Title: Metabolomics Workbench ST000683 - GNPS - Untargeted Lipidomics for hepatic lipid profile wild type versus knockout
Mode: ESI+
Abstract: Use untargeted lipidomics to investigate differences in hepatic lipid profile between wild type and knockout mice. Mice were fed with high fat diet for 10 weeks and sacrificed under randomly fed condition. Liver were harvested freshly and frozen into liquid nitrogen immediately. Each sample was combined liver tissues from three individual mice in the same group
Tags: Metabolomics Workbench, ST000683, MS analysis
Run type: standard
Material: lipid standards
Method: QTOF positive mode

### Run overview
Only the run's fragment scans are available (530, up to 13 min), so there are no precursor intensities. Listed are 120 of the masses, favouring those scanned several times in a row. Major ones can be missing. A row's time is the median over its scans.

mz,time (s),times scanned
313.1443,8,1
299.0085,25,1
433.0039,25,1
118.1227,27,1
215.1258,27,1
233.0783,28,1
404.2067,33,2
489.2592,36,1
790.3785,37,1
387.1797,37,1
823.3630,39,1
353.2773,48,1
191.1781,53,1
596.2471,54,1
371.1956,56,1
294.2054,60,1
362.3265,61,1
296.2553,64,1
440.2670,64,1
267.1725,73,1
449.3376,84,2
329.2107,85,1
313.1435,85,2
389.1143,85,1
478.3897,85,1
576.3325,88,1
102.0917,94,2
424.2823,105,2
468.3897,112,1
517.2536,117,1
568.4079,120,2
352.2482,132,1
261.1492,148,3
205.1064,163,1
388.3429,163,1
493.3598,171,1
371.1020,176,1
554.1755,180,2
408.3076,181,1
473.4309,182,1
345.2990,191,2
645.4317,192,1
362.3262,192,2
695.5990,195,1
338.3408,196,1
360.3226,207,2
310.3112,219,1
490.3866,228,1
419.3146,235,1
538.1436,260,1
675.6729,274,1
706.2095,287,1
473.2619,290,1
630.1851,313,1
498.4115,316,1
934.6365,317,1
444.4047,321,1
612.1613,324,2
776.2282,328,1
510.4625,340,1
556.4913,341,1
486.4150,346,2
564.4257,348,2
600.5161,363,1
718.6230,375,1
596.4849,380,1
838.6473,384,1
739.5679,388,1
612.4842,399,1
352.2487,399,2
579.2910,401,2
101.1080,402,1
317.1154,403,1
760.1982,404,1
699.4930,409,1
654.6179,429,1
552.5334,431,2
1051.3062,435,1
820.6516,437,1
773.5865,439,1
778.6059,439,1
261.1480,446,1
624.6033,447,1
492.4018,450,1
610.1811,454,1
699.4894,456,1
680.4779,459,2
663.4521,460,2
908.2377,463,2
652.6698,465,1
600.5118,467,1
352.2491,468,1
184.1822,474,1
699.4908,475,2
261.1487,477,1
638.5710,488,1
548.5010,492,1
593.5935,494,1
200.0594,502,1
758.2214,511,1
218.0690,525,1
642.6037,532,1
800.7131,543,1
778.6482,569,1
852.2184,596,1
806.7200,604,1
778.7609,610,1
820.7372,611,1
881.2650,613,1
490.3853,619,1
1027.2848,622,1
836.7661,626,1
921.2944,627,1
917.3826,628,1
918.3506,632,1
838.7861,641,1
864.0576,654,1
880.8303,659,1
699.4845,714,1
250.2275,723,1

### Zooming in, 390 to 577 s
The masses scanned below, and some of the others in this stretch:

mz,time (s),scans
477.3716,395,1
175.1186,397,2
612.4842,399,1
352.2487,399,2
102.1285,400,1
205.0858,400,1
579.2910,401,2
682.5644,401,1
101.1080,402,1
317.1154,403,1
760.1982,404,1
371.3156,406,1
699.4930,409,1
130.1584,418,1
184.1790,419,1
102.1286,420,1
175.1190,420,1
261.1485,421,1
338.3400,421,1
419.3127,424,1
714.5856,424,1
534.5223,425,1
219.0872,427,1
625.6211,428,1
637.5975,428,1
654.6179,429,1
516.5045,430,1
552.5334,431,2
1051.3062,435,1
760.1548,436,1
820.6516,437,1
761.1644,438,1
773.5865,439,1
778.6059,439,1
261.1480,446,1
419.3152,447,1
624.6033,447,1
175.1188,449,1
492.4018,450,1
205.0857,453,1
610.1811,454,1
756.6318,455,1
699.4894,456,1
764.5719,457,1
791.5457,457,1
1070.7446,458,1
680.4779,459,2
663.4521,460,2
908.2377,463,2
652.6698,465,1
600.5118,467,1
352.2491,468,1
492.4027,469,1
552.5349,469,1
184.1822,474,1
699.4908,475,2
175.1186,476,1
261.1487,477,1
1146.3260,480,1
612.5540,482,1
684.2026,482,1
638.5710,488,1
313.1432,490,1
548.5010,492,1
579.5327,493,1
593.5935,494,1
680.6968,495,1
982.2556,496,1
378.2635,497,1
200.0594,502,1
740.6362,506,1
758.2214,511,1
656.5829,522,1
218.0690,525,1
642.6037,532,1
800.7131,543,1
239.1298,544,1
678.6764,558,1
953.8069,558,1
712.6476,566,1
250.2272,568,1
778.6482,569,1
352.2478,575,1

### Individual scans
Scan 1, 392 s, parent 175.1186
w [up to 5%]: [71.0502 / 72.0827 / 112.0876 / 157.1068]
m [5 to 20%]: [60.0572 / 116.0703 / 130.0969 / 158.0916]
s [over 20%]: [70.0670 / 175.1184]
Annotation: Arginine, C6H14N4O2, [M+H]+, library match (level 2). SMILES N=C(N)NCCCC(N)C(=O)O.
Fragment ions: 112.0876: C5H10N3+ (CH5NO2 lost); 116.0703: C5H10NO2+ (CH5N3 lost); 130.0969: C5H12N3O+ (CH3NO lost); 158.0916: C6H12N3O2+ (NH3 lost); 175.1184: precursor

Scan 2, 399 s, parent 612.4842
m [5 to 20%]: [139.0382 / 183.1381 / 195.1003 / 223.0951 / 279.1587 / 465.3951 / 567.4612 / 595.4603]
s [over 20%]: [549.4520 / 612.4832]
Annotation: Losses from the precursor: NH3 to 595.4603, CH3NO to 567.4612.

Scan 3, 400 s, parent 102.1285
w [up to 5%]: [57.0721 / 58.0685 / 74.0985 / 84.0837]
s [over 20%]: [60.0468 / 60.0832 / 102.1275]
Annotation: Ion formula probably C6H16N+.

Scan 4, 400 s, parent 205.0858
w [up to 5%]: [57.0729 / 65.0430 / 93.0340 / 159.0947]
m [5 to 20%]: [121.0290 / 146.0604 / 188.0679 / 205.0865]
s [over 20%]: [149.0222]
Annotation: Likely Monobutyl phthalate, CCCCOC(=O)c1ccccc1C(=O)O (C12H14O4, [M+H-H2O]+). (p = 0.76).
Fragment ions: 121.0290: C7H5O2+ (C5H8O lost); 149.0222: C8H5O3+ (C4H8 lost); 205.0865: precursor
Structure candidates for C12H14O4 [M+H-H2O]+, most likely first: Monobutyl phthalate, CCCCOC(=O)c1ccccc1C(=O)O, p=0.76; not listed, p=0.24

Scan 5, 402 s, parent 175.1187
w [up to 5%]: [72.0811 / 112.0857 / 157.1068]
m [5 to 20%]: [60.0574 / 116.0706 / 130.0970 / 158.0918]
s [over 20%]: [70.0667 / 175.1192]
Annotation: Level 2: Arginine | C6H14N4O2 | [M+H]+ | N=C(N)NCCCC(N)C(=O)O.
Fragment ions: 72.0811: C4H10N+; 112.0857: C5H10N3+ (CH5NO2 lost); 116.0706: C5H10NO2+ (CH5N3 lost); 130.0970: C5H12N3O+ (CH3NO lost); 158.0918: C6H12N3O2+ (NH3 lost); 175.1192: precursor

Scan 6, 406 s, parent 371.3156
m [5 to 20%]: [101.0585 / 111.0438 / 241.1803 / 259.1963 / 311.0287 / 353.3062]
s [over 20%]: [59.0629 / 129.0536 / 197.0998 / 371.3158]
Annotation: The ion is C22H43O4+.

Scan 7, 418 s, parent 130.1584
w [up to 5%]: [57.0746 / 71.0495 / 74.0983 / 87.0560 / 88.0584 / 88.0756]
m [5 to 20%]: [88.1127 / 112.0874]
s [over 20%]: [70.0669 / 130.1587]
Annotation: Ion formula probably C8H20N+. The call may need more than this one scan.

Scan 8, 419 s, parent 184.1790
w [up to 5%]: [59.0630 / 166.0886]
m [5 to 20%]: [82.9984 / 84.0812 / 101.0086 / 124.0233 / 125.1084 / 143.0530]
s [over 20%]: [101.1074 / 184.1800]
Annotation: Small ions: 101.1074 C5H13N2+.

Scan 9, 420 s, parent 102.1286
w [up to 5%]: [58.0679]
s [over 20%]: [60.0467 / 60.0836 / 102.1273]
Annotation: Ion formula probably C6H16N+.

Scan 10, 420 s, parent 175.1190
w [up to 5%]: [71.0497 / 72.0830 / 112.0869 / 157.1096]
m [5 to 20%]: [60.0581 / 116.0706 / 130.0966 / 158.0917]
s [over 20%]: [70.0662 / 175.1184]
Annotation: [M+H]+, C6H14N4O2, N=C(N)NCCCC(N)C(=O)O, Arginine [level 2].
Fragment ions: 70.0662: C4H8N+; 71.0497: C4H7O+; 112.0869: C5H10N3+ (CH5NO2 lost); 116.0706: C5H10NO2+ (CH5N3 lost); 130.0966: C5H12N3O+ (CH3NO lost); 158.0917: C6H12N3O2+ (NH3 lost); 175.1184: precursor

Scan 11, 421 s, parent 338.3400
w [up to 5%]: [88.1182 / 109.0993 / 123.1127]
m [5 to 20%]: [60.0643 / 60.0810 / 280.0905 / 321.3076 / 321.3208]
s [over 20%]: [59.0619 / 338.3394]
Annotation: Ion formula probably C22H44NO+. The call may need more than this one scan.

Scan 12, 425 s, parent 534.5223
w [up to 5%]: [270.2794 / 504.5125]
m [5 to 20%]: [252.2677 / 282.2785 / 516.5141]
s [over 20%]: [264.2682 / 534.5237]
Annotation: The ion is C35H68NO2+. (p = 1.00).
Fragment ions: 252.2677: C17H34N+; 264.2682: C18H34N+; 282.2785: C18H36NO+; 504.5125: C34H66NO+ (CH2O lost); 516.5141: C35H66NO+ (H2O lost); 534.5237: precursor

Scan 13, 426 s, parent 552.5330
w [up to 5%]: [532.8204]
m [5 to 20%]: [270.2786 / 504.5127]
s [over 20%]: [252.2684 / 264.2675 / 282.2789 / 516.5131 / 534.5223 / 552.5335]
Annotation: ceramide; Cer 18:1;O2/17:0; C35H69NO3; [M+H]+. Double-bond positions are not determined.
Fragment ions: 252.2684: C17H34N+; 264.2675: C18H34N+; 270.2786: C17H36NO+; 282.2789: C18H36NO+; 504.5127: C34H66NO+ (CH4O2 lost); 516.5131: C35H66NO+ (2 H2O lost); 534.5223: C35H68NO2+ (H2O lost); 552.5335: precursor

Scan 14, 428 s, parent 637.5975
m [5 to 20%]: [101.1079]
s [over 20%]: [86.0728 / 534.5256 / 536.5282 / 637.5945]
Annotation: Reads as inorganic or metal-containing ion. (p = 0.80)

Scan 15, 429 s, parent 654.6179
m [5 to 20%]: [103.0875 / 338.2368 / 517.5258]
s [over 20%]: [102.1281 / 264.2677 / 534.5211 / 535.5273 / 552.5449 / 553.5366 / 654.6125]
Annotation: Small ions: 103.0875 C4H11N2O+, 102.1281 C6H16N+.

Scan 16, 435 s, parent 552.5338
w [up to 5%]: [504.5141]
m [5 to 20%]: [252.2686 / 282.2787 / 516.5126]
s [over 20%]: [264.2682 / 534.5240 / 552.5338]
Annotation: Fragments are those of a ceramide. Mass fits Cer 18:1;O2/17:0, C35H69NO3, as [M+H]+.
Fragment ions: 252.2686: C17H34N+; 264.2682: C18H34N+; 282.2787: C18H36NO+; 516.5126: C35H66NO+ (2 H2O lost); 534.5240: C35H68NO2+ (H2O lost); 552.5338: precursor

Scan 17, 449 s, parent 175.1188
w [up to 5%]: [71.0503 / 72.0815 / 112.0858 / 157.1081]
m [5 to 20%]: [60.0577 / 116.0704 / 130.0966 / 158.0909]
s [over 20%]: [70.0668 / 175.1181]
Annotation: [M+H]+ of Arginine (C6H14N4O2); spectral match. N=C(N)NCCCC(N)C(=O)O.
Fragment ions: 72.0815: C4H10N+; 112.0858: C5H10N3+ (CH5NO2 lost); 116.0704: C5H10NO2+ (CH5N3 lost); 130.0966: C5H12N3O+ (CH3NO lost); 157.1081: C6H13N4O+ (H2O lost); 175.1181: precursor

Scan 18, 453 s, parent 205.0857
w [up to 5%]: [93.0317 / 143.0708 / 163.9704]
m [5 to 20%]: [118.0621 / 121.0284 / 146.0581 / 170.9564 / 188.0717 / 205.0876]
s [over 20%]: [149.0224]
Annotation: Tentatively Monobutyl phthalate, CCCCOC(=O)c1ccccc1C(=O)O or a related isomer (C12H14O4, [M+H-H2O]+). (p = 0.62).
Fragment ions: 121.0284: C7H5O2+ (C5H8O lost); 149.0224: C8H5O3+ (C4H8 lost); 205.0876: precursor
Structure candidates for C12H14O4 [M+H-H2O]+, most likely first: Monobutyl phthalate, CCCCOC(=O)c1ccccc1C(=O)O, p=0.36; not listed, p=0.64

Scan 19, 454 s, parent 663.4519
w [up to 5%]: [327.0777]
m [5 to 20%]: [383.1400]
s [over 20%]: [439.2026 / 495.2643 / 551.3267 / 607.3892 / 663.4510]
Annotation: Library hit: Tris(2,4-di-tert-butylphenyl)phosphate; C42H63O4P; [M+H]+; CC(C)(C)c1ccc(OP(=O)(Oc2ccc(C(C)(C)C)cc2C(C)(C)C)Oc2ccc(C(C)(C)C)cc2C(C)(C)C)c(C(C)(C)C)c1.
Fragment ions: 383.1400: C22H24O4P+; 439.2026: C26H32O4P+; 495.2643: C30H40O4P+; 551.3267: C34H48O4P+; 607.3892: C38H56O4P+ (C4H8 lost); 663.4510: precursor

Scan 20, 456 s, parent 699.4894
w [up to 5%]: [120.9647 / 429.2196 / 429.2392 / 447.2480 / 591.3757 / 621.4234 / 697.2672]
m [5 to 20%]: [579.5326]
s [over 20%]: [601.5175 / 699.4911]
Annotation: C37H73NaO8P+; most likely C37H73O8P as [M+Na]+. No structure assigned. (p = 0.98).
Fragment ions: 579.5326: C35H72NaO4+; 601.5175: C37H70NaO4+ (H3PO4 lost); 699.4911: precursor

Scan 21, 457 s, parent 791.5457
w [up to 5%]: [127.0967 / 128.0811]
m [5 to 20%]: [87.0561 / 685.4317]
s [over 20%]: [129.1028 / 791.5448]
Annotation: Small ions: 129.1028 C6H13N2O+, 87.0561 C3H7N2O+.

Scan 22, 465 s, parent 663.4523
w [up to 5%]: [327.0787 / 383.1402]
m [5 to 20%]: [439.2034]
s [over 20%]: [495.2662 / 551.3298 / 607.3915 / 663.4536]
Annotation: Level 2: Tris(2,4-di-tert-butylphenyl)phosphate | C42H63O4P | [M+H]+ | CC(C)(C)c1ccc(OP(=O)(Oc2ccc(C(C)(C)C)cc2C(C)(C)C)Oc2ccc(C(C)(C)C)cc2C(C)(C)C)c(C(C)(C)C)c1.
Fragment ions: 383.1402: C22H24O4P+; 439.2034: C26H32O4P+; 495.2662: C30H40O4P+; 551.3298: C34H48O4P+; 607.3915: C38H56O4P+ (C4H8 lost); 663.4536: precursor

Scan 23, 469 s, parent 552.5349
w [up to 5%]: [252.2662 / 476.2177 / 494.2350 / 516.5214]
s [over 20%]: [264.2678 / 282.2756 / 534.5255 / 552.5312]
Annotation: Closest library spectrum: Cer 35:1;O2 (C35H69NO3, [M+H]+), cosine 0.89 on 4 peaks; too weak to name it. Ranked ion formulas (unconfirmed): C35H70NO3+ 0.95. The first would be C35H69NO3 as [M+H]+. If C35H70NO3+: assigned product ions: 534.5255 C35H68NO2+, 264.2678 C18H34N+. Losses from the precursor: H2O to 534.5255.

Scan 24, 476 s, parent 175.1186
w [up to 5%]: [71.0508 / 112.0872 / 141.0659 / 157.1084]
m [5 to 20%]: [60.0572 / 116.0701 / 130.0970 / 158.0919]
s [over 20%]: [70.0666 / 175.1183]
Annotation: Level 2: Arginine | C6H14N4O2 | [M+H]+ | N=C(N)NCCCC(N)C(=O)O.
Fragment ions: 112.0872: C5H10N3+ (CH5NO2 lost); 116.0701: C5H10NO2+ (CH5N3 lost); 130.0970: C5H12N3O+ (CH3NO lost); 157.1084: C6H13N4O+ (H2O lost); 158.0919: C6H12N3O2+ (NH3 lost); 175.1183: precursor

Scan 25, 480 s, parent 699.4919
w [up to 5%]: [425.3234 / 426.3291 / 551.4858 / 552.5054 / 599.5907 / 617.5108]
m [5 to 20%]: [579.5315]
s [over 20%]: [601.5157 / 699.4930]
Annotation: C37H73NaO8P+; most likely C37H73O8P as [M+Na]+. No structure assigned. (p = 0.98).
Fragment ions: 579.5315: C35H72NaO4+; 601.5157: C37H70NaO4+ (H3PO4 lost); 617.5108: C37H70NaO5+ (H3O3P lost); 699.4930: precursor

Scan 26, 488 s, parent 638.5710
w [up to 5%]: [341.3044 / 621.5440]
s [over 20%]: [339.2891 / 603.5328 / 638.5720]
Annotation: DG 18:1_18:1, C39H72O5, [M+NH4]+; diacylglycerol by its class-specific fragments.
Fragment ions: 339.2891: C21H39O3+; 603.5328: C39H71O4+ (H2O + NH3 lost); 638.5720: precursor

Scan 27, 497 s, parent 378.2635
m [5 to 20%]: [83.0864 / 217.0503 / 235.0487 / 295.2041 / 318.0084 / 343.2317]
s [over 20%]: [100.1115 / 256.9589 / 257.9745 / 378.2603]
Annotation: Ion formula probably C22H36NO4+.

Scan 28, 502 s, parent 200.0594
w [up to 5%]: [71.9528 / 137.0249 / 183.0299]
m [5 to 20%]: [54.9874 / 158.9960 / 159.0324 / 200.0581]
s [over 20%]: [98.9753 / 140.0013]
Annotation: Reads as calcium adduct ion (CaC7H14NO3+). (p = 0.58)

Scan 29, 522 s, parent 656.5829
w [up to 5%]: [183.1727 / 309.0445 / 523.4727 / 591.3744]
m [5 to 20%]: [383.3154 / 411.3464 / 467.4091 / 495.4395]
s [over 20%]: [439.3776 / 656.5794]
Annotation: Lipid: TG 36:0 (C39H74O6, [M+NH4]+).
Fragment ions: 383.3154: C23H43O4+; 411.3464: C25H47O4+; 439.3776: C27H51O4+; 467.4091: C29H55O4+; 495.4395: C31H59O4+; 656.5794: precursor

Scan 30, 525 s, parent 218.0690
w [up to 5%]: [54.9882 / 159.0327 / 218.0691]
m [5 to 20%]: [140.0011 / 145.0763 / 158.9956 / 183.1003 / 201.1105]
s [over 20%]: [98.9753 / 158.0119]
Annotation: Reads as calcium adduct ion (CaC7H16NO4+). (p = 0.62)

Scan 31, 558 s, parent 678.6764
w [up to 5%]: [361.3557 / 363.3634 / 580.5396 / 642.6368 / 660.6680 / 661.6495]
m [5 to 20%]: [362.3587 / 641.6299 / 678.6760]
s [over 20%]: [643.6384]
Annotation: Ion formula probably C44H88NO3+. (p = 0.65).
Fragment ions: 643.6384: C44H83O2+ (H2O + NH3 lost); 678.6760: precursor

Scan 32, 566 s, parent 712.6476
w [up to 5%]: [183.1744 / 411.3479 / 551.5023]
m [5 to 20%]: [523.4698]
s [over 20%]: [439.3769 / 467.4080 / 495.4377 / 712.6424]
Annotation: triacylglycerol; TG 40:0; C43H82O6; [M+NH4]+.
Fragment ions: 439.3769: C27H51O4+; 467.4080: C29H55O4+; 495.4377: C31H59O4+; 523.4698: C33H63O4+; 551.5023: C35H67O4+; 712.6424: precursor

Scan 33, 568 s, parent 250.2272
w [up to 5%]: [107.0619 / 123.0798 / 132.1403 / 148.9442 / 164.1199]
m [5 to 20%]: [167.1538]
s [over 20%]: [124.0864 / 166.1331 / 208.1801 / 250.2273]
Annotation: C15H28N3+; most likely C15H27N3 as [M+H]+. No structure assigned. (p = 0.86).
Fragment ions: 124.0864: C6H10N3+; 166.1331: C9H16N3+ (C6H12 lost); 167.1538: C10H19N2+ (C5H9N lost); 208.1801: C12H22N3+ (C3H6 lost); 250.2273: precursor

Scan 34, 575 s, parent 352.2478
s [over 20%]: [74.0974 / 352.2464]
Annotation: The ion is C20H34NO4+. (p = 0.95).
Fragment ions: 74.0974: C4H12N+; 352.2464: precursor

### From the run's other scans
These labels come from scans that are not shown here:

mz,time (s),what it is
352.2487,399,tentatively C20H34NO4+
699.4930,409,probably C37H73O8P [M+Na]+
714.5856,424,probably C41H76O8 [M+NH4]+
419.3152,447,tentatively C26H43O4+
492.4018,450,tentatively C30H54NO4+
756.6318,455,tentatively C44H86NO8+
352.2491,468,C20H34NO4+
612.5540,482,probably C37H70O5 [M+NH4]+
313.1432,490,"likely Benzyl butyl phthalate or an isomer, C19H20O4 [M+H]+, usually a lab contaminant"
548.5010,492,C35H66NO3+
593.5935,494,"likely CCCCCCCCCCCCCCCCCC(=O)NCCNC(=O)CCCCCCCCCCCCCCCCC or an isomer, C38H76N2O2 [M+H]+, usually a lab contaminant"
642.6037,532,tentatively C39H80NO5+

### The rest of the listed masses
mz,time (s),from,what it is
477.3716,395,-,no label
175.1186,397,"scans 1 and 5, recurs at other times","putatively Arginine, C6H14N4O2 [M+H]+ (perhaps background, or a peak's tail)"
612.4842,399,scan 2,no label
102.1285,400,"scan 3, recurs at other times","tentatively C6H16N+ (perhaps background, or a peak's tail)"
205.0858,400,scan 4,"likely Monobutyl phthalate, C12H14O4 [M+H-H2O]+, usually a lab contaminant"
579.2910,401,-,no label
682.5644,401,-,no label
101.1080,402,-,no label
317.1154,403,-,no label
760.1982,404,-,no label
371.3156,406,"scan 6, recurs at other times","probably C22H43O4+ (perhaps background, or a peak's tail)"
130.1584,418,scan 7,tentatively C8H20N+
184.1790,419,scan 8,no label
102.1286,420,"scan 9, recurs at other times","tentatively C6H16N+ (perhaps background, or a peak's tail)"
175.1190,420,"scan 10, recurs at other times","putatively Arginine, C6H14N4O2 [M+H]+ (perhaps background, or a peak's tail)"
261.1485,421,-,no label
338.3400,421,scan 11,tentatively C22H44NO+
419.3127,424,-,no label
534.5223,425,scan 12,C35H68NO2+
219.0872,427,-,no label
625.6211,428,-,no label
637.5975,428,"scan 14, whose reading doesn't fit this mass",no label
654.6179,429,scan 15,no label
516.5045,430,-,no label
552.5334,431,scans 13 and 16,"Cer 18:1;O2/17:0, C35H69NO3 [M+H]+"
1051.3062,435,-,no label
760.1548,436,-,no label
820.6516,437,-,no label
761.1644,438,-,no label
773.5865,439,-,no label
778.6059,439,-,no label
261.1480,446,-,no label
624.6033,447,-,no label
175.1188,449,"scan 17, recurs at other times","putatively Arginine, C6H14N4O2 [M+H]+ (perhaps background, or a peak's tail)"
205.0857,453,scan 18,"tentatively Monobutyl phthalate or an isomer, C12H14O4 [M+H-H2O]+, usually a lab contaminant"
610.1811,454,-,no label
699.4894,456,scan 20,probably C37H73O8P [M+Na]+
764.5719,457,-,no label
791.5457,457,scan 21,no label
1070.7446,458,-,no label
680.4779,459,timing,"probably [M+NH4]+ of the molecule that gives 663.4521 (putatively Tris(2,4-di-tert-butylphenyl)phosphate), usually a lab contaminant"
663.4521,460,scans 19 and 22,"putatively Tris(2,4-di-tert-butylphenyl)phosphate, C42H63O4P [M+H]+, usually a lab contaminant"
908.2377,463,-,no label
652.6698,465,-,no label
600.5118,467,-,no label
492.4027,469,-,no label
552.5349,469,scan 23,no label
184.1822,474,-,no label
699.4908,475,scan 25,probably C37H73O8P [M+Na]+
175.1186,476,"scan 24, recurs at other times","putatively Arginine, C6H14N4O2 [M+H]+ (perhaps background, or a peak's tail)"
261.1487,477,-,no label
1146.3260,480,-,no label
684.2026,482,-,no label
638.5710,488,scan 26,"DG 18:1_18:1, C39H72O5 [M+NH4]+"
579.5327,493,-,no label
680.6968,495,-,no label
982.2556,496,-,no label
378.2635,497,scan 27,tentatively C22H36NO4+
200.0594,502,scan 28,probably a calcium adduct ion
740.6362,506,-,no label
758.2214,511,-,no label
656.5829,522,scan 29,"TG 36:0, C39H74O6 [M+NH4]+"
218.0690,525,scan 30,probably a calcium adduct ion
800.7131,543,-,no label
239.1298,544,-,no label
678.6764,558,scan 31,tentatively C44H88NO3+
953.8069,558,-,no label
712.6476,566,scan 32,"TG 40:0, C43H82O6 [M+NH4]+"
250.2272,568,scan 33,probably C15H27N3 [M+H]+
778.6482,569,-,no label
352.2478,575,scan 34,C20H34NO4+

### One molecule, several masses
- At 460 s, 2 masses probably come from one molecule, putatively Tris(2,4-di-tert-butylphenyl)phosphate (C42H63O4P), usually a lab contaminant: 663.4521 [M+H]+ and 680.4779 [M+NH4]+.